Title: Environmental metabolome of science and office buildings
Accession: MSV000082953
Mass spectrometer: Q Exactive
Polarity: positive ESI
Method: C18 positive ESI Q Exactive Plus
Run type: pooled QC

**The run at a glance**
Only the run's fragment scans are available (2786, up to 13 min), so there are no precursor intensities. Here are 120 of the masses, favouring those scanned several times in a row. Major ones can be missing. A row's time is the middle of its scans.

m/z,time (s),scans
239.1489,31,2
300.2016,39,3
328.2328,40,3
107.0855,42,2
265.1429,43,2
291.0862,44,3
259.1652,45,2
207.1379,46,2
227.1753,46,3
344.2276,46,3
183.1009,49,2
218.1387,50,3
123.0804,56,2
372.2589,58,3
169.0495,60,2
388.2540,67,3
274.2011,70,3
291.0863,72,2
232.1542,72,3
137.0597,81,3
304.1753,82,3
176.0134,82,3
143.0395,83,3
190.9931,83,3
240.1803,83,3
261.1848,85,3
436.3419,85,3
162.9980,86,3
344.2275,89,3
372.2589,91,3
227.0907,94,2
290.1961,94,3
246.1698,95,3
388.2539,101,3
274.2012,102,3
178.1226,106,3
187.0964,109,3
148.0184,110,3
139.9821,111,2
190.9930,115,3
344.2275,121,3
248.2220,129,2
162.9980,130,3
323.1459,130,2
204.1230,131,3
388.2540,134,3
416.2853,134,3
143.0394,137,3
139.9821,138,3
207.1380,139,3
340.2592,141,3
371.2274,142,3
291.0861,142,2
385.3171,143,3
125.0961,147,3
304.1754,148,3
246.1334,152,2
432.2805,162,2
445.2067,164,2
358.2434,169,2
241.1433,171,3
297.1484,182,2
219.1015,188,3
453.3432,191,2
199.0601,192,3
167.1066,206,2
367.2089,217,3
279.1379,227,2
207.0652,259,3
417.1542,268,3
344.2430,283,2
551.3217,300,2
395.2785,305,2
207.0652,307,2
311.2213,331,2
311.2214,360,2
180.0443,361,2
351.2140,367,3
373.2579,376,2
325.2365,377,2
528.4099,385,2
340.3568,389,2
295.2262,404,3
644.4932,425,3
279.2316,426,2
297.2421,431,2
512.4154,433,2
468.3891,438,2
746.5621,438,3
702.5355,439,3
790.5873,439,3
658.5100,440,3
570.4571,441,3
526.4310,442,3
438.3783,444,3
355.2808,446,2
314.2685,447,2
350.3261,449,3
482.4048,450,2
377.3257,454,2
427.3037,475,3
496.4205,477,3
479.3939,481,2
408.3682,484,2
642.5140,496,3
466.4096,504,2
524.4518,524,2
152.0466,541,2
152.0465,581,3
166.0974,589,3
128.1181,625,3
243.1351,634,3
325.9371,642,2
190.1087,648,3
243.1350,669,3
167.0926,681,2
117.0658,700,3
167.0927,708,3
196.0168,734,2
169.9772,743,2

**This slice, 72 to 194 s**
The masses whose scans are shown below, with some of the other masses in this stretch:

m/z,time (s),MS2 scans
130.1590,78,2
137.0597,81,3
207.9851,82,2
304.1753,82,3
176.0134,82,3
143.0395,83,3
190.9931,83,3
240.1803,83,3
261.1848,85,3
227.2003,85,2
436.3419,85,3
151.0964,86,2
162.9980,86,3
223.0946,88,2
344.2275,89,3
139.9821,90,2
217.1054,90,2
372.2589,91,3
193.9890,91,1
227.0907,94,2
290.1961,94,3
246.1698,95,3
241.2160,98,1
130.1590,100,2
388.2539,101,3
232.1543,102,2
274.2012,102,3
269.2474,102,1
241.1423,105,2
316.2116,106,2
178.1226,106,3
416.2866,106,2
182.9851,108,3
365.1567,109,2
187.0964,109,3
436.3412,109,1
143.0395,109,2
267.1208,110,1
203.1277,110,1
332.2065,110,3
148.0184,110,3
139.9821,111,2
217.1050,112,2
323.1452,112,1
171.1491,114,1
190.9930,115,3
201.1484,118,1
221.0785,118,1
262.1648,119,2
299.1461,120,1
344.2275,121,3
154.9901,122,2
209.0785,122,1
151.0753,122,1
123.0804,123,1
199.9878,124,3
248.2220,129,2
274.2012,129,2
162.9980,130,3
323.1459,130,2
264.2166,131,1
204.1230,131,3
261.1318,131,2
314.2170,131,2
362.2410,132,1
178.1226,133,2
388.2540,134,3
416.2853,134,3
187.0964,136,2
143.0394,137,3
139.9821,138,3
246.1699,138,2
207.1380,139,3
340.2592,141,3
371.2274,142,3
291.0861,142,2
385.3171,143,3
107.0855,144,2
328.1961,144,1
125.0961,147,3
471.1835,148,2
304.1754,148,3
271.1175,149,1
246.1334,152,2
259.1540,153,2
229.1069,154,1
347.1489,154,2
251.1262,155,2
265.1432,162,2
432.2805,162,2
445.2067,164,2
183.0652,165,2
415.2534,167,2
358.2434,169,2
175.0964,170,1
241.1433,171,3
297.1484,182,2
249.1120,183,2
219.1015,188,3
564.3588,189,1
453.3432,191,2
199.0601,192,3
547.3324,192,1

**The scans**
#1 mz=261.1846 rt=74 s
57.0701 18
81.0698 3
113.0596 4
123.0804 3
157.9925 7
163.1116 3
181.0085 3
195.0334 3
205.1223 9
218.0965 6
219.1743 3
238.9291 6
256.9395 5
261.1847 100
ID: Composition C17H25O2+; not identified further. Confidence 0.90.
Annotated peaks:
261.1847 C17H25O2+ (precursor)
219.1743 C15H23O+ (C2H2O lost)
205.1223 C13H17O2+ (C4H8 lost)
163.1116 C11H15O+ (C6H10O lost)
123.0804 C8H11O+ (C9H14O lost)
113.0596 C6H9O2+ (C11H16 lost)
81.0698 C6H9+ (C11H16O2 lost)
57.0701 C4H9+

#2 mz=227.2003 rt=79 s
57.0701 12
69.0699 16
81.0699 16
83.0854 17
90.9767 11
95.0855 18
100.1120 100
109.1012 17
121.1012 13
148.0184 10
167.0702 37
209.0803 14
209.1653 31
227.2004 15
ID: Likely formula C14H26O2 ([M+H]+, ion C14H27O2+).

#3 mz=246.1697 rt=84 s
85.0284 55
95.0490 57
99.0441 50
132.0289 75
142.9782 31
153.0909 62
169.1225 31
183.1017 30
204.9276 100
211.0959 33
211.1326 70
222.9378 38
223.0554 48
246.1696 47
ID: Composition C12H24NO4+; not identified further. Confidence 0.95.
Annotated peaks:
246.1696 C12H24NO4+ (precursor)
211.1326 C12H19O3+ (H2O + NH3 lost)
183.1017 C10H15O3+
169.1225 C10H17O2+ (C2H7NO2 lost)
153.0909 C9H13O2+
99.0441 C5H7O2+ (C7H17NO2 lost)
95.0490 C6H7O+
85.0284 C4H5O2+ (C8H19NO2 lost)

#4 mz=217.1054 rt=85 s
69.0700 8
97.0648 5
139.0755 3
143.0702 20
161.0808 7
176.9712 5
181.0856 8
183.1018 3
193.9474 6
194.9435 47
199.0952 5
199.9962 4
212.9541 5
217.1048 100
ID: Small ions: 161.0808 C7H13O4+, 143.0702 C7H11O3+, 139.0755 C8H11O2+, 97.0648 C6H9O+, 69.0700 C5H9+.

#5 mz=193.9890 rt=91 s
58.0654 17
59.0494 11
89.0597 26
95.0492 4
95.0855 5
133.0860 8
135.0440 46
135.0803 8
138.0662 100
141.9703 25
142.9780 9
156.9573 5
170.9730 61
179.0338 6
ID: No annotation.

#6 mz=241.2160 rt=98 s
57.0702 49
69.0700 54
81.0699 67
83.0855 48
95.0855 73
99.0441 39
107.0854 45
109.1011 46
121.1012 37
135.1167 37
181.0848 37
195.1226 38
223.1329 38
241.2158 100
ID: Composition C15H29O2+; not identified further. Confidence 1.00.
Annotated peaks:
241.2158 C15H29O2+ (precursor)
121.1012 C9H13+
109.1011 C8H13+ (C7H16O2 lost)
107.0854 C8H11+
99.0441 C5H7O2+ (C10H22 lost)
95.0855 C7H11+ (C8H18O2 lost)
83.0855 C6H11+ (C9H18O2 lost)
81.0699 C6H9+ (C9H20O2 lost)
69.0700 C5H9+ (C10H20O2 lost)
57.0702 C4H9+ (C11H20O2 lost)

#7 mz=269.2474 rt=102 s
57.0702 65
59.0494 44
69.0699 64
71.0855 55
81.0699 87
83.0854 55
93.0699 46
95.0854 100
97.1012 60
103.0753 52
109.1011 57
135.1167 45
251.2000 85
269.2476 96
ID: Composition C17H33O2+; not identified further. Confidence 1.00.
Annotated peaks:
269.2476 C17H33O2+ (precursor)
135.1167 C10H15+
109.1011 C8H13+ (C9H20O2 lost)
103.0753 C5H11O2+ (C12H22 lost)
97.1012 C7H13+ (C10H20O2 lost)
95.0854 C7H11+ (C10H22O2 lost)
93.0699 C7H9+
83.0854 C6H11+ (C11H22O2 lost)
81.0699 C6H9+ (C11H24O2 lost)
71.0855 C5H11+ (C12H22O2 lost)
69.0699 C5H9+
59.0494 C3H7O+
57.0702 C4H9+

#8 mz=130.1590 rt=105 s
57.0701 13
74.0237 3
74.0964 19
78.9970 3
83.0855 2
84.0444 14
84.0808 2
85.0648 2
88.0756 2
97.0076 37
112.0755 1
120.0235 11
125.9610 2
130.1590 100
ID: Best ion formula, uncertain: C8H20N+.

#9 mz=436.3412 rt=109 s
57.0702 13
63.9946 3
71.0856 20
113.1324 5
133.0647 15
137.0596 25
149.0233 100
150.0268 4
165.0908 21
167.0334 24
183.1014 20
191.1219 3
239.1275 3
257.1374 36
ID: Likely formula C26H42O4 ([M+NH4]+, ion C26H46NO4+). Confidence 0.85.
Candidates for C26H42O4 [M+NH4]+, with the chance of each:
Dinonyl phthalate, CCCCCCCCCOC(=O)c1ccccc1C(=O)OCCCCCCCCC 11%
Octyl decyl phthalate, CCCCCCCCCCOC(=O)c1ccccc1C(=O)OCCCCCCCC 5%
1-O-heptyl 2-O-undecyl benzene-1,2-dicarboxylate, CCCCCCCCCCCOC(=O)c1ccccc1C(=O)OCCCCCCC 4%
bis(2-ethylheptyl) benzene-1,2-dicarboxylate, CCCCCC(CC)COC(=O)c1ccccc1C(=O)OCC(CC)CCCCC 3%
other 77%
Annotated peaks:
183.1014 C10H15O3+
167.0334 C8H7O4+
165.0908 C10H13O2+
149.0233 C8H5O3+
137.0596 C8H9O2+
133.0647 C9H9O+
113.1324 C8H17+
71.0856 C5H11+
57.0702 C4H9+

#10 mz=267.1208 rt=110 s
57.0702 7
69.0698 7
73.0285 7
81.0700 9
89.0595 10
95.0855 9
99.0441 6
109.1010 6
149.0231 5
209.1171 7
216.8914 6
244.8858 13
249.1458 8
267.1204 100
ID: Likely formula C12H20O5 ([M+Na]+, ion C12H20NaO5+). This scan alone may not settle the call. Confidence 0.74.
Annotated peaks:
267.1204 C12H20NaO5+ (precursor)
209.1171 C12H17O3+
109.1010 C8H13+ (C4H7NaO5 lost)
99.0441 C5H7O2+ (C7H13NaO3 lost)
95.0855 C7H11+ (C5H9NaO5 lost)
89.0595 C4H9O2+ (C8H11NaO3 lost)
81.0700 C6H9+ (C6H11NaO5 lost)
73.0285 C3H5O2+ (C9H15NaO3 lost)
69.0698 C5H9+ (C7H11NaO5 lost)
57.0702 C4H9+

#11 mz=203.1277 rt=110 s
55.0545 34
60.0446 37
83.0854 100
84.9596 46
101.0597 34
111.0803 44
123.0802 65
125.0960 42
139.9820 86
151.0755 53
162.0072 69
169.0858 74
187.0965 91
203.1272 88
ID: Likely formula C10H18O4 ([M+H]+, ion C10H19O4+). Confidence 0.73.
Candidates for C10H18O4 [M+H]+, with the chance of each:
Sebacic acid, O=C(O)CCCCCCCCC(=O)O 8%
COC(=O)CCCCCCCC(=O)O 4%
other 88%
Annotated peaks:
203.1272 C10H19O4+ (precursor)
187.0965 C9H15O4+ (CH4 lost)
169.0858 C9H13O3+
151.0755 C9H11O2+
125.0960 C8H13O+ (C2H6O3 lost)
123.0802 C8H11O+
111.0803 C7H11O+ (C3H8O3 lost)
101.0597 C5H9O2+ (C5H10O2 lost)
83.0854 C6H11+ (C4H8O4 lost)
55.0545 C4H7+ (C6H12O4 lost)

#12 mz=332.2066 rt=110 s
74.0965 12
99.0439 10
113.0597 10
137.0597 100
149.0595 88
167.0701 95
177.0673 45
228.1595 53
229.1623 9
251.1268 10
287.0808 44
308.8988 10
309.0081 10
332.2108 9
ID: Best ion formula, uncertain: C16H30NO6+. Confidence 0.78.
Annotated peaks:
251.1268 C14H19O4+
228.1595 C12H22NO3+ (C4H8O3 lost)
167.0701 C9H11O3+
149.0595 C9H9O2+
137.0597 C8H9O2+
113.0597 C6H9O2+
99.0439 C5H7O2+

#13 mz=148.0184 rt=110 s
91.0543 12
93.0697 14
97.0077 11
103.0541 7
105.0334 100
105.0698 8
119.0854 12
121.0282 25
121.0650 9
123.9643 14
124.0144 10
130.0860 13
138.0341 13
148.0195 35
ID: Unknown.

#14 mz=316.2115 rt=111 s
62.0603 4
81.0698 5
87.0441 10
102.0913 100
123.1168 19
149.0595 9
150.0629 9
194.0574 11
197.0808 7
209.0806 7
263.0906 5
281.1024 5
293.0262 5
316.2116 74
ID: Likely formula C16H29NO5 ([M+H]+, ion C16H30NO5+). Confidence 0.78.
Candidates for C16H29NO5 [M+H]+, with the chance of each:
CC1(C)CC(OC(=O)CCCC(=O)O)CC(C)(C)N1CCO (in silico) 13%
COC(=O)CCC(=O)OCCN1C(C)(C)CC(O)CC1(C)C 3%
other 84%
Annotated peaks:
316.2116 C16H30NO5+ (precursor)
149.0595 C9H9O2+
123.1168 C9H15+ (C7H15NO5 lost)
102.0913 C5H12NO+
87.0441 C4H7O2+
81.0698 C6H9+
62.0603 C2H8NO+

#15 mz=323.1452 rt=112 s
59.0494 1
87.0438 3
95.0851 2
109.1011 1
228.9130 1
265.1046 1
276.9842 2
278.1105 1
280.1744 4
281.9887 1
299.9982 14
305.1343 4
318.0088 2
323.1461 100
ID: Likely formula C15H24O6 ([M+Na]+, ion C15H24NaO6+).

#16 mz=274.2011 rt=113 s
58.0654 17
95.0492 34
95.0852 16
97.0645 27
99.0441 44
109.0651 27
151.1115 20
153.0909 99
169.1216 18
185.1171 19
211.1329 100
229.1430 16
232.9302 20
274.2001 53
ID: Likely formula C14H24O4 ([M+NH4]+, ion C14H28NO4+). Confidence 0.73.
Annotated peaks:
274.2001 C14H28NO4+ (precursor)
229.1430 C12H21O4+ (C2H7N lost)
211.1329 C12H19O3+
185.1171 C10H17O3+ (C4H11NO lost)
169.1216 C10H17O2+ (C4H11NO2 lost)
109.0651 C7H9O+
99.0441 C5H7O2+ (C9H21NO2 lost)
97.0645 C6H9O+ (C8H19NO3 lost)
95.0852 C7H11+ (C7H17NO4 lost)
95.0492 C6H7O+

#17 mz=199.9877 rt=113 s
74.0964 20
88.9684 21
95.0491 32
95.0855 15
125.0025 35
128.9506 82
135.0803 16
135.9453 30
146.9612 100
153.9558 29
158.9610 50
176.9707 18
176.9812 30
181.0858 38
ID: Reads as iron adduct ion (FeC5H8N2O3+). Confidence 0.94.

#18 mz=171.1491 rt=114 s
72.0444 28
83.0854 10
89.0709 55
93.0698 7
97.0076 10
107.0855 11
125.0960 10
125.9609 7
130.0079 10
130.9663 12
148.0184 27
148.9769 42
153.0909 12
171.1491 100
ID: Tentatively 3-Cyclohexyl-1,1-dimethylurea, CN(C)C(=O)NC1CCCCC1 or a related isomer (C9H18N2O, [M+H]+). Confidence 0.57.
Candidates for C9H18N2O [M+H]+, with the chance of each:
3-Cyclohexyl-1,1-dimethylurea, CN(C)C(=O)NC1CCCCC1 48%
other 52%
Annotated peaks:
171.1491 C9H19N2O+ (precursor)
125.0960 C8H13O+ (CH6N2 lost)
107.0855 C8H11+
93.0698 C7H9+
89.0709 C3H9N2O+ (C6H10 lost)
83.0854 C6H11+ (C3H8N2O lost)
72.0444 C3H6NO+ (C6H13N lost)

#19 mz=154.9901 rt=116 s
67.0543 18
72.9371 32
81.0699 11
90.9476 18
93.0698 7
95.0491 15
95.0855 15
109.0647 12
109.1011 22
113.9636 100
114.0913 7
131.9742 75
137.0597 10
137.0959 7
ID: Reads as iron adduct ion (FeC4H7N2O+). Confidence 0.95.

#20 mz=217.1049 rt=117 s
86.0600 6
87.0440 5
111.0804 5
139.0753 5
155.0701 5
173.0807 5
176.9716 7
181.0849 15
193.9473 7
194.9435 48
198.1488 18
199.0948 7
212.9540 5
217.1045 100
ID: Precursor loses H2O to 199.0948, 2 H2O to 181.0849. Small ions: 173.0807 C8H13O4+, 86.0600 C4H8NO+.

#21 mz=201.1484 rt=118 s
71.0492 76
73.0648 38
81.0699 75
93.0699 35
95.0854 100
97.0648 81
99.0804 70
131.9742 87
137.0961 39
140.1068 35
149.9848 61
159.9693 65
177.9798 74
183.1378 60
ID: Likely formula C11H20O3 ([M+H]+, ion C11H21O3+). Confidence 0.87.
Annotated peaks:
183.1378 C11H19O2+ (H2O lost)
137.0961 C9H13O+
99.0804 C6H11O+ (C5H10O2 lost)
97.0648 C6H9O+ (C5H12O2 lost)
95.0854 C7H11+ (C4H10O3 lost)
93.0699 C7H9+
81.0699 C6H9+ (C5H12O3 lost)
73.0648 C4H9O+ (C7H12O2 lost)
71.0492 C4H7O+ (C7H14O2 lost)

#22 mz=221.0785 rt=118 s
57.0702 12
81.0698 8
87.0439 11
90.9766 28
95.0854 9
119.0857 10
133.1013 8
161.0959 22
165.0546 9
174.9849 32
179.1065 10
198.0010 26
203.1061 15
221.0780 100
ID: Likely formula C10H14O4 ([M+Na]+, ion C10H14NaO4+). This scan alone may not settle the call. Confidence 0.70.
Candidates for C10H14O4 [M+Na]+, with the chance of each:
Guaifenesin, COc1ccccc1OCC(O)CO 22%
other 78%
Annotated peaks:
221.0780 C10H14NaO4+ (precursor)
165.0546 C9H9O3+
119.0857 C9H11+ (CH3NaO4 lost)
95.0854 C7H11+ (C3H3NaO4 lost)
87.0439 C4H7O2+ (C6H7NaO2 lost)
81.0698 C6H9+ (C4H5NaO4 lost)
57.0702 C4H9+ (C6H5NaO4 lost)

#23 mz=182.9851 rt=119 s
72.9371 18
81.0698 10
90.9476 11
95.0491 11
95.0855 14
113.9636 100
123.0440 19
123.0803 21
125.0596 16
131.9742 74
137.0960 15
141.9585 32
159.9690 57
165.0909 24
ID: Reads as iron adduct ion (FeC5H7N2O2+). This scan alone may not settle the call. Confidence 0.92.

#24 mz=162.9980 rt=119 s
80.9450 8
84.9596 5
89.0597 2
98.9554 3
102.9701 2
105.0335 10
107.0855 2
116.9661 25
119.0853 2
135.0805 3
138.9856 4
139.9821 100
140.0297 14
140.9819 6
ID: Likely inorganic or metal-containing ion. Confidence 0.80.

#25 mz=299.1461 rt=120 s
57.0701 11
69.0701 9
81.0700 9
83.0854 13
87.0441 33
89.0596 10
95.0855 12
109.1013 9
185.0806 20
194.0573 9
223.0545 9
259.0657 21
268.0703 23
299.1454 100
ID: Likely formula C13H24O6 ([M+Na]+, ion C13H24NaO6+). This scan alone may not settle the call. Confidence 0.77.
Annotated peaks:
299.1454 C13H24NaO6+ (precursor)
185.0806 C9H13O4+
109.1013 C8H13+ (C5H11NaO6 lost)
95.0855 C7H11+
89.0596 C4H9O2+
87.0441 C4H7O2+
83.0854 C6H11+
81.0700 C6H9+
69.0701 C5H9+
57.0701 C4H9+

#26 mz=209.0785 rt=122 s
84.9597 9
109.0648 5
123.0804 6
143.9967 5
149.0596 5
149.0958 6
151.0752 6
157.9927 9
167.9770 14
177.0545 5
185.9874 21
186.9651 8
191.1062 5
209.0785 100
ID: Composition C9H14NaO4+; not identified further. Another ion of the same compound would help confirm this.

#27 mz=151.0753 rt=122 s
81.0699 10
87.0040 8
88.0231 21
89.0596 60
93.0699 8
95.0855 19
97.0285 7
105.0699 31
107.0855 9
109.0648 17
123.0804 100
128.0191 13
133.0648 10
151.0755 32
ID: Composition C9H11O2+; not identified further. Confidence 1.00.
Annotated peaks:
151.0755 C9H11O2+ (precursor)
133.0648 C9H9O+ (H2O lost)
123.0804 C8H11O+ (CO lost)
109.0648 C7H9O+ (C2H2O lost)
107.0855 C8H11+ (CO2 lost)
105.0699 C8H9+ (CH2O2 lost)
97.0285 C5H5O2+ (C4H6 lost)
95.0855 C7H11+ (C2O2 lost)
93.0699 C7H9+ (C2H2O2 lost)
81.0699 C6H9+ (C3H2O2 lost)

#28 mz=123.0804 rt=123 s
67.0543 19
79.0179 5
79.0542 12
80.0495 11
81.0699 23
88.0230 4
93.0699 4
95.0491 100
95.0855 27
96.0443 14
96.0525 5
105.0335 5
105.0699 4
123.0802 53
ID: Likely formula C8H10O ([M+H]+, ion C8H11O+). Confidence 0.85.
Annotated peaks:
123.0802 C8H11O+ (precursor)
105.0699 C8H9+ (H2O lost)
95.0855 C7H11+ (CO lost)
95.0491 C6H7O+ (C2H4 lost)
93.0699 C7H9+ (CH2O lost)
81.0699 C6H9+ (C2H2O lost)
79.0542 C6H7+ (C2H4O lost)
79.0179 C5H3O+ (C3H8 lost)
67.0543 C5H7+ (C3H4O lost)

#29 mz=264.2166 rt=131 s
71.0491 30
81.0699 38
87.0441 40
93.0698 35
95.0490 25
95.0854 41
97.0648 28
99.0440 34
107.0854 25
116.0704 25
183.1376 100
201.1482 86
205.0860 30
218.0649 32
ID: Best ion formula, uncertain: C13H30NO4+. This scan alone may not settle the call. Confidence 0.79.
Annotated peaks:
201.1482 C11H21O3+
183.1376 C11H19O2+
107.0854 C8H11+
99.0440 C5H7O2+
97.0648 C6H9O+
95.0854 C7H11+
95.0490 C6H7O+
93.0698 C7H9+
87.0441 C4H7O2+
81.0699 C6H9+
71.0491 C4H7O+

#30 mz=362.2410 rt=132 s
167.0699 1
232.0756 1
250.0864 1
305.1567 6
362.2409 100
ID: Composition C18H33N3NaO3+; not identified further. Another ion of the same compound would help confirm this.

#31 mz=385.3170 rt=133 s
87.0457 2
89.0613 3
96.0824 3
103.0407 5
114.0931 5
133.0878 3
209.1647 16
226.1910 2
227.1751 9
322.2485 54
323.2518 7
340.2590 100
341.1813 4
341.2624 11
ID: Precursor loses C2H7N to 340.2590. Formula candidates: C20H41N4O3+ 0.43.

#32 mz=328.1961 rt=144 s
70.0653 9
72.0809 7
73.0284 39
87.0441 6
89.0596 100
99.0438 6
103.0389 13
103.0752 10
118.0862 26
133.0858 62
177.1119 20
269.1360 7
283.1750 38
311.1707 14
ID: Composition C13H30NO8+; not identified further. Confidence 0.99.
Annotated peaks:
311.1707 C13H27O8+ (NH3 lost)
283.1750 C12H27O7+ (CH3NO lost)
177.1119 C8H17O4+ (C5H13NO4 lost)
133.0858 C6H13O3+ (C7H17NO5 lost)
103.0752 C5H11O2+
103.0389 C4H7O3+
99.0438 C5H7O2+
89.0596 C4H9O2+
87.0441 C4H7O2+
73.0284 C3H5O2+

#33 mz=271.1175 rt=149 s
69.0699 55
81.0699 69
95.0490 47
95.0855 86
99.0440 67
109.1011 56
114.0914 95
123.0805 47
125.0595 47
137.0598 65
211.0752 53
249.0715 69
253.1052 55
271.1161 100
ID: Best ion formula, uncertain: C13H19O6+. Confidence 0.61.
Candidates for C13H18O6 [M+H]+, with the chance of each:
CC(=O)OC1C=CC(OC(C)=O)C2OC(C)(C)OC12 16%
other 84%
Annotated peaks:
271.1161 C13H19O6+ (precursor)
137.0598 C8H9O2+ (C5H10O4 lost)
125.0595 C7H9O2+ (C6H10O4 lost)
123.0805 C8H11O+ (C5H8O5 lost)
109.1011 C8H13+ (C5H6O6 lost)
99.0440 C5H7O2+ (C8H12O4 lost)
95.0855 C7H11+ (C6H8O6 lost)
95.0490 C6H7O+ (C7H12O5 lost)
81.0699 C6H9+ (C7H10O6 lost)
69.0699 C5H9+

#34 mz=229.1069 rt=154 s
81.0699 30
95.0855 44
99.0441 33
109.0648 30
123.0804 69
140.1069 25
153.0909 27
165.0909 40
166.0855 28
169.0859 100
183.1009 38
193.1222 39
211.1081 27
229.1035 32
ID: Composition C11H17O5+; not identified further. Confidence 0.99.
Annotated peaks:
183.1009 C10H15O3+ (CH2O2 lost)
169.0859 C9H13O3+ (C2H4O2 lost)
165.0909 C10H13O2+ (CH2O2 + H2O lost)
153.0909 C9H13O2+ (C2H4O3 lost)
123.0804 C8H11O+ (C3H6O4 lost)
109.0648 C7H9O+ (C4H8O4 lost)
99.0441 C5H7O2+ (C6H10O3 lost)
95.0855 C7H11+ (C4H6O5 lost)
81.0699 C6H9+ (C5H8O5 lost)

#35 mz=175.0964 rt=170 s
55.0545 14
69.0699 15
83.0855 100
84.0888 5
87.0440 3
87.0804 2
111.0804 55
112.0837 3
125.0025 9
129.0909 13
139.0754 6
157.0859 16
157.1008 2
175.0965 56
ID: Putatively Suberic acid (C8H14O4, [M+H]+): O=C(O)CCCCCCC(=O)O Lipid shorthand: FA 8:1;O2. Regioisomers cannot be ruled out by MS2.
Annotated peaks:
175.0965 C8H15O4+ (precursor)
157.0859 C8H13O3+ (H2O lost)
139.0754 C8H11O2+ (2 H2O lost)
129.0909 C7H13O2+ (CH2O2 lost)
111.0804 C7H11O+ (CH2O2 + H2O lost)
87.0804 C5H11O+ (C3H4O3 lost)
83.0855 C6H11+ (C2H4O4 lost)
69.0699 C5H9+ (C3H6O4 lost)
55.0545 C4H7+ (C4H8O4 lost)

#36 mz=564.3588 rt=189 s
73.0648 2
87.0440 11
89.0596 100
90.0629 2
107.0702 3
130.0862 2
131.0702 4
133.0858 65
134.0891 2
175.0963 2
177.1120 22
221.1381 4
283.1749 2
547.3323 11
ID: Neutral formula C24H50O13 ([M+NH4]+); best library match dodecaethylene glycol, SMILES OCCOCCOCCOCCOCCOCCOCCOCCOCCOCCOCCOCCO.
Annotated peaks:
547.3323 C24H51O13+ (NH3 lost)
221.1381 C10H21O5+ from *CCOCCOCCOCCOCCO
177.1120 C8H17O4+ from *CCOCCOCCOCCO
175.0963 C8H15O4+
133.0858 C6H13O3+ from *CCOCCOCCO
131.0702 C6H11O3+
89.0596 C4H9O2+ from *CCOCCO
87.0440 C4H7O2+
73.0648 C4H9O+

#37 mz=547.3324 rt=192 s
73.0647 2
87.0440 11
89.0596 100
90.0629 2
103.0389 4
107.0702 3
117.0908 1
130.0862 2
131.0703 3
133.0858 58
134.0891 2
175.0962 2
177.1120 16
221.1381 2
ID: Elutes with scan 36, and the two masses fit one molecule, C24H50O13, as [M+NH4]+ there and [M+H]+ here. The ion is then C24H51O13+.
Annotated peaks:
177.1120 C8H17O4+
133.0858 C6H13O3+
103.0389 C4H7O3+
89.0596 C4H9O2+
87.0440 C4H7O2+

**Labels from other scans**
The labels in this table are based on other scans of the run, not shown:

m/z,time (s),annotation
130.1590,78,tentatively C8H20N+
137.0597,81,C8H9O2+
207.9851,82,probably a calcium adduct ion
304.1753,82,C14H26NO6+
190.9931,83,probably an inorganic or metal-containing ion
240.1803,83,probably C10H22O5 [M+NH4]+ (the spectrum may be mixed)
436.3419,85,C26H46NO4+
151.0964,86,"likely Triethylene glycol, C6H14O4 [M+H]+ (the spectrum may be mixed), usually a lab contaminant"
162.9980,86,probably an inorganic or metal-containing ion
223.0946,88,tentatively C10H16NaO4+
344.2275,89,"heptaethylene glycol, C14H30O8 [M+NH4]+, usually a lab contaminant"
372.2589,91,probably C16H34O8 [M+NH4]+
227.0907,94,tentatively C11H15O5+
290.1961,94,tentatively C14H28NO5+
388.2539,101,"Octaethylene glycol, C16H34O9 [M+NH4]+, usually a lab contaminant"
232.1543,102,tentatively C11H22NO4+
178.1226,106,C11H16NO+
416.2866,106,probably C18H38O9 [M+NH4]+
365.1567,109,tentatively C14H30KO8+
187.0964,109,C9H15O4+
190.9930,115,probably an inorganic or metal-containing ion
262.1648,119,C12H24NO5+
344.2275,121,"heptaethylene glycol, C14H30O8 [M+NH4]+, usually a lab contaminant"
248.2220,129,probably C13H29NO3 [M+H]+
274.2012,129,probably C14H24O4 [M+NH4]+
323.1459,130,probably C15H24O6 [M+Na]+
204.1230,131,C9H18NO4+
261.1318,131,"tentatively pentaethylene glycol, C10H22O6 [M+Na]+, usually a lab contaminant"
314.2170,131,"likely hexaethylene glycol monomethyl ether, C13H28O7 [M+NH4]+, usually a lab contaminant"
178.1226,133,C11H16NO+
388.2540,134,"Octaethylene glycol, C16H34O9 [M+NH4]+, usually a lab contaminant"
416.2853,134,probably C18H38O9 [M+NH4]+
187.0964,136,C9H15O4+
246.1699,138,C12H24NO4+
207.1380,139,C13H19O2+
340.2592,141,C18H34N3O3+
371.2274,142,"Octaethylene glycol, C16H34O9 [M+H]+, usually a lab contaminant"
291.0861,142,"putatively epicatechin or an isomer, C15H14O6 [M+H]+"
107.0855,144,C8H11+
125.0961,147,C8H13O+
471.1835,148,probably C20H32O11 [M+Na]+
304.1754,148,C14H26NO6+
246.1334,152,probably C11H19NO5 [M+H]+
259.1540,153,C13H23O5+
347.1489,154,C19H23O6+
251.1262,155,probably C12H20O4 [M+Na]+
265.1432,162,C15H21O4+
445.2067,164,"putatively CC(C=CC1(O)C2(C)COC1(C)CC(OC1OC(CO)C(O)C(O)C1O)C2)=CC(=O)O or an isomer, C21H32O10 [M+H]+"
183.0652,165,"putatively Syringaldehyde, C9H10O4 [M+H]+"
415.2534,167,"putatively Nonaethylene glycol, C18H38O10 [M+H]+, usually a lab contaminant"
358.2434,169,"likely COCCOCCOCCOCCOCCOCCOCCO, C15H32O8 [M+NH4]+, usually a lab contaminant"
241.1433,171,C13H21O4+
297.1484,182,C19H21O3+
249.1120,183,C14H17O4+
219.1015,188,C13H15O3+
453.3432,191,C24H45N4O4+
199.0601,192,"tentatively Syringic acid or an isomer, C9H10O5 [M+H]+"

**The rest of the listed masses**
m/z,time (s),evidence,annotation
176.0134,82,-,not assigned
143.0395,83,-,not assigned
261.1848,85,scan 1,C17H25O2+
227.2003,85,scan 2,probably C14H26O2 [M+H]+
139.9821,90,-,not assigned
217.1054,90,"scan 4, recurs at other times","not assigned (perhaps background, or a peak's tail)"
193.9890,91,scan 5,not assigned
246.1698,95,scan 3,C12H24NO4+
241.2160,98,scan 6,C15H29O2+
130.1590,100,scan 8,tentatively C8H20N+
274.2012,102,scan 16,probably C14H24O4 [M+NH4]+
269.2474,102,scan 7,C17H33O2+
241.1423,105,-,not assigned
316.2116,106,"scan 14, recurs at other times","probably C16H29NO5 [M+H]+ (perhaps background, or a peak's tail)"
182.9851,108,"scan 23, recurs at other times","probably an iron adduct ion (perhaps background, or a peak's tail)"
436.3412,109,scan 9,probably C26H42O4 [M+NH4]+
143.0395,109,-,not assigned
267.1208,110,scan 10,probably C12H20O5 [M+Na]+
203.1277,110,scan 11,probably C10H18O4 [M+H]+
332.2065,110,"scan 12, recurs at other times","tentatively C16H30NO6+ (perhaps background, or a peak's tail)"
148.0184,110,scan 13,not assigned
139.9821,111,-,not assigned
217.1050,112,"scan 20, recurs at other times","not assigned (perhaps background, or a peak's tail)"
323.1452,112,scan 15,probably C15H24O6 [M+Na]+
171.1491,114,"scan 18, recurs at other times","tentatively 3-Cyclohexyl-1,1-dimethylurea or an isomer, C9H18N2O [M+H]+ (perhaps background, or a peak's tail)"
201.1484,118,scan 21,probably C11H20O3 [M+H]+
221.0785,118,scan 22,probably C10H14O4 [M+Na]+
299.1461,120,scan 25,probably C13H24O6 [M+Na]+
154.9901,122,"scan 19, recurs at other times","probably an iron adduct ion (perhaps background, or a peak's tail)"
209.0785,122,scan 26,probably C9H14NaO4+
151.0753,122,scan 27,C9H11O2+
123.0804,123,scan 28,probably C8H10O [M+H]+
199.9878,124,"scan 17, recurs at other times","probably an iron adduct ion (perhaps background, or a peak's tail)"
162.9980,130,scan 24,probably an inorganic or metal-containing ion
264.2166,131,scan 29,tentatively C13H30NO4+
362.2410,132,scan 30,probably C18H33N3NaO3+
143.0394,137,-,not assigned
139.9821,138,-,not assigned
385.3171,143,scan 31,not assigned
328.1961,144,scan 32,C13H30NO8+
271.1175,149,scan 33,tentatively C13H19O6+
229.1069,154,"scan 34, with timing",probably [M+H-NH3]+ of the molecule that gives 246.1334 (C11H19NO5)
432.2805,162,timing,"probably [M+NH4]+ of the molecule that gives 415.2534 (putatively Nonaethylene glycol), usually a lab contaminant"
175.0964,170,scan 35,"putatively Suberic acid, C8H14O4 [M+H]+"
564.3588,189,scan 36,"putatively dodecaethylene glycol, C24H50O13 [M+NH4]+, usually a lab contaminant"
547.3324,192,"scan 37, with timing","probably [M+H]+ of the molecule that gives 564.3588 (putatively dodecaethylene glycol), usually a lab contaminant"

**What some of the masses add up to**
- At 152 s, 2 masses probably come from one molecule, C11H19NO5: 246.1334 [M+H]+ and 229.1069 [M+H-NH3]+.
- At 167 s, 2 masses probably come from one molecule, putatively Nonaethylene glycol (C18H38O10), usually a lab contaminant: 415.2534 [M+H]+ and 432.2805 [M+NH4]+.
- At 189 s, 2 masses probably come from one molecule, putatively dodecaethylene glycol (C24H50O13), usually a lab contaminant: 564.3588 [M+NH4]+ and 547.3324 [M+H]+.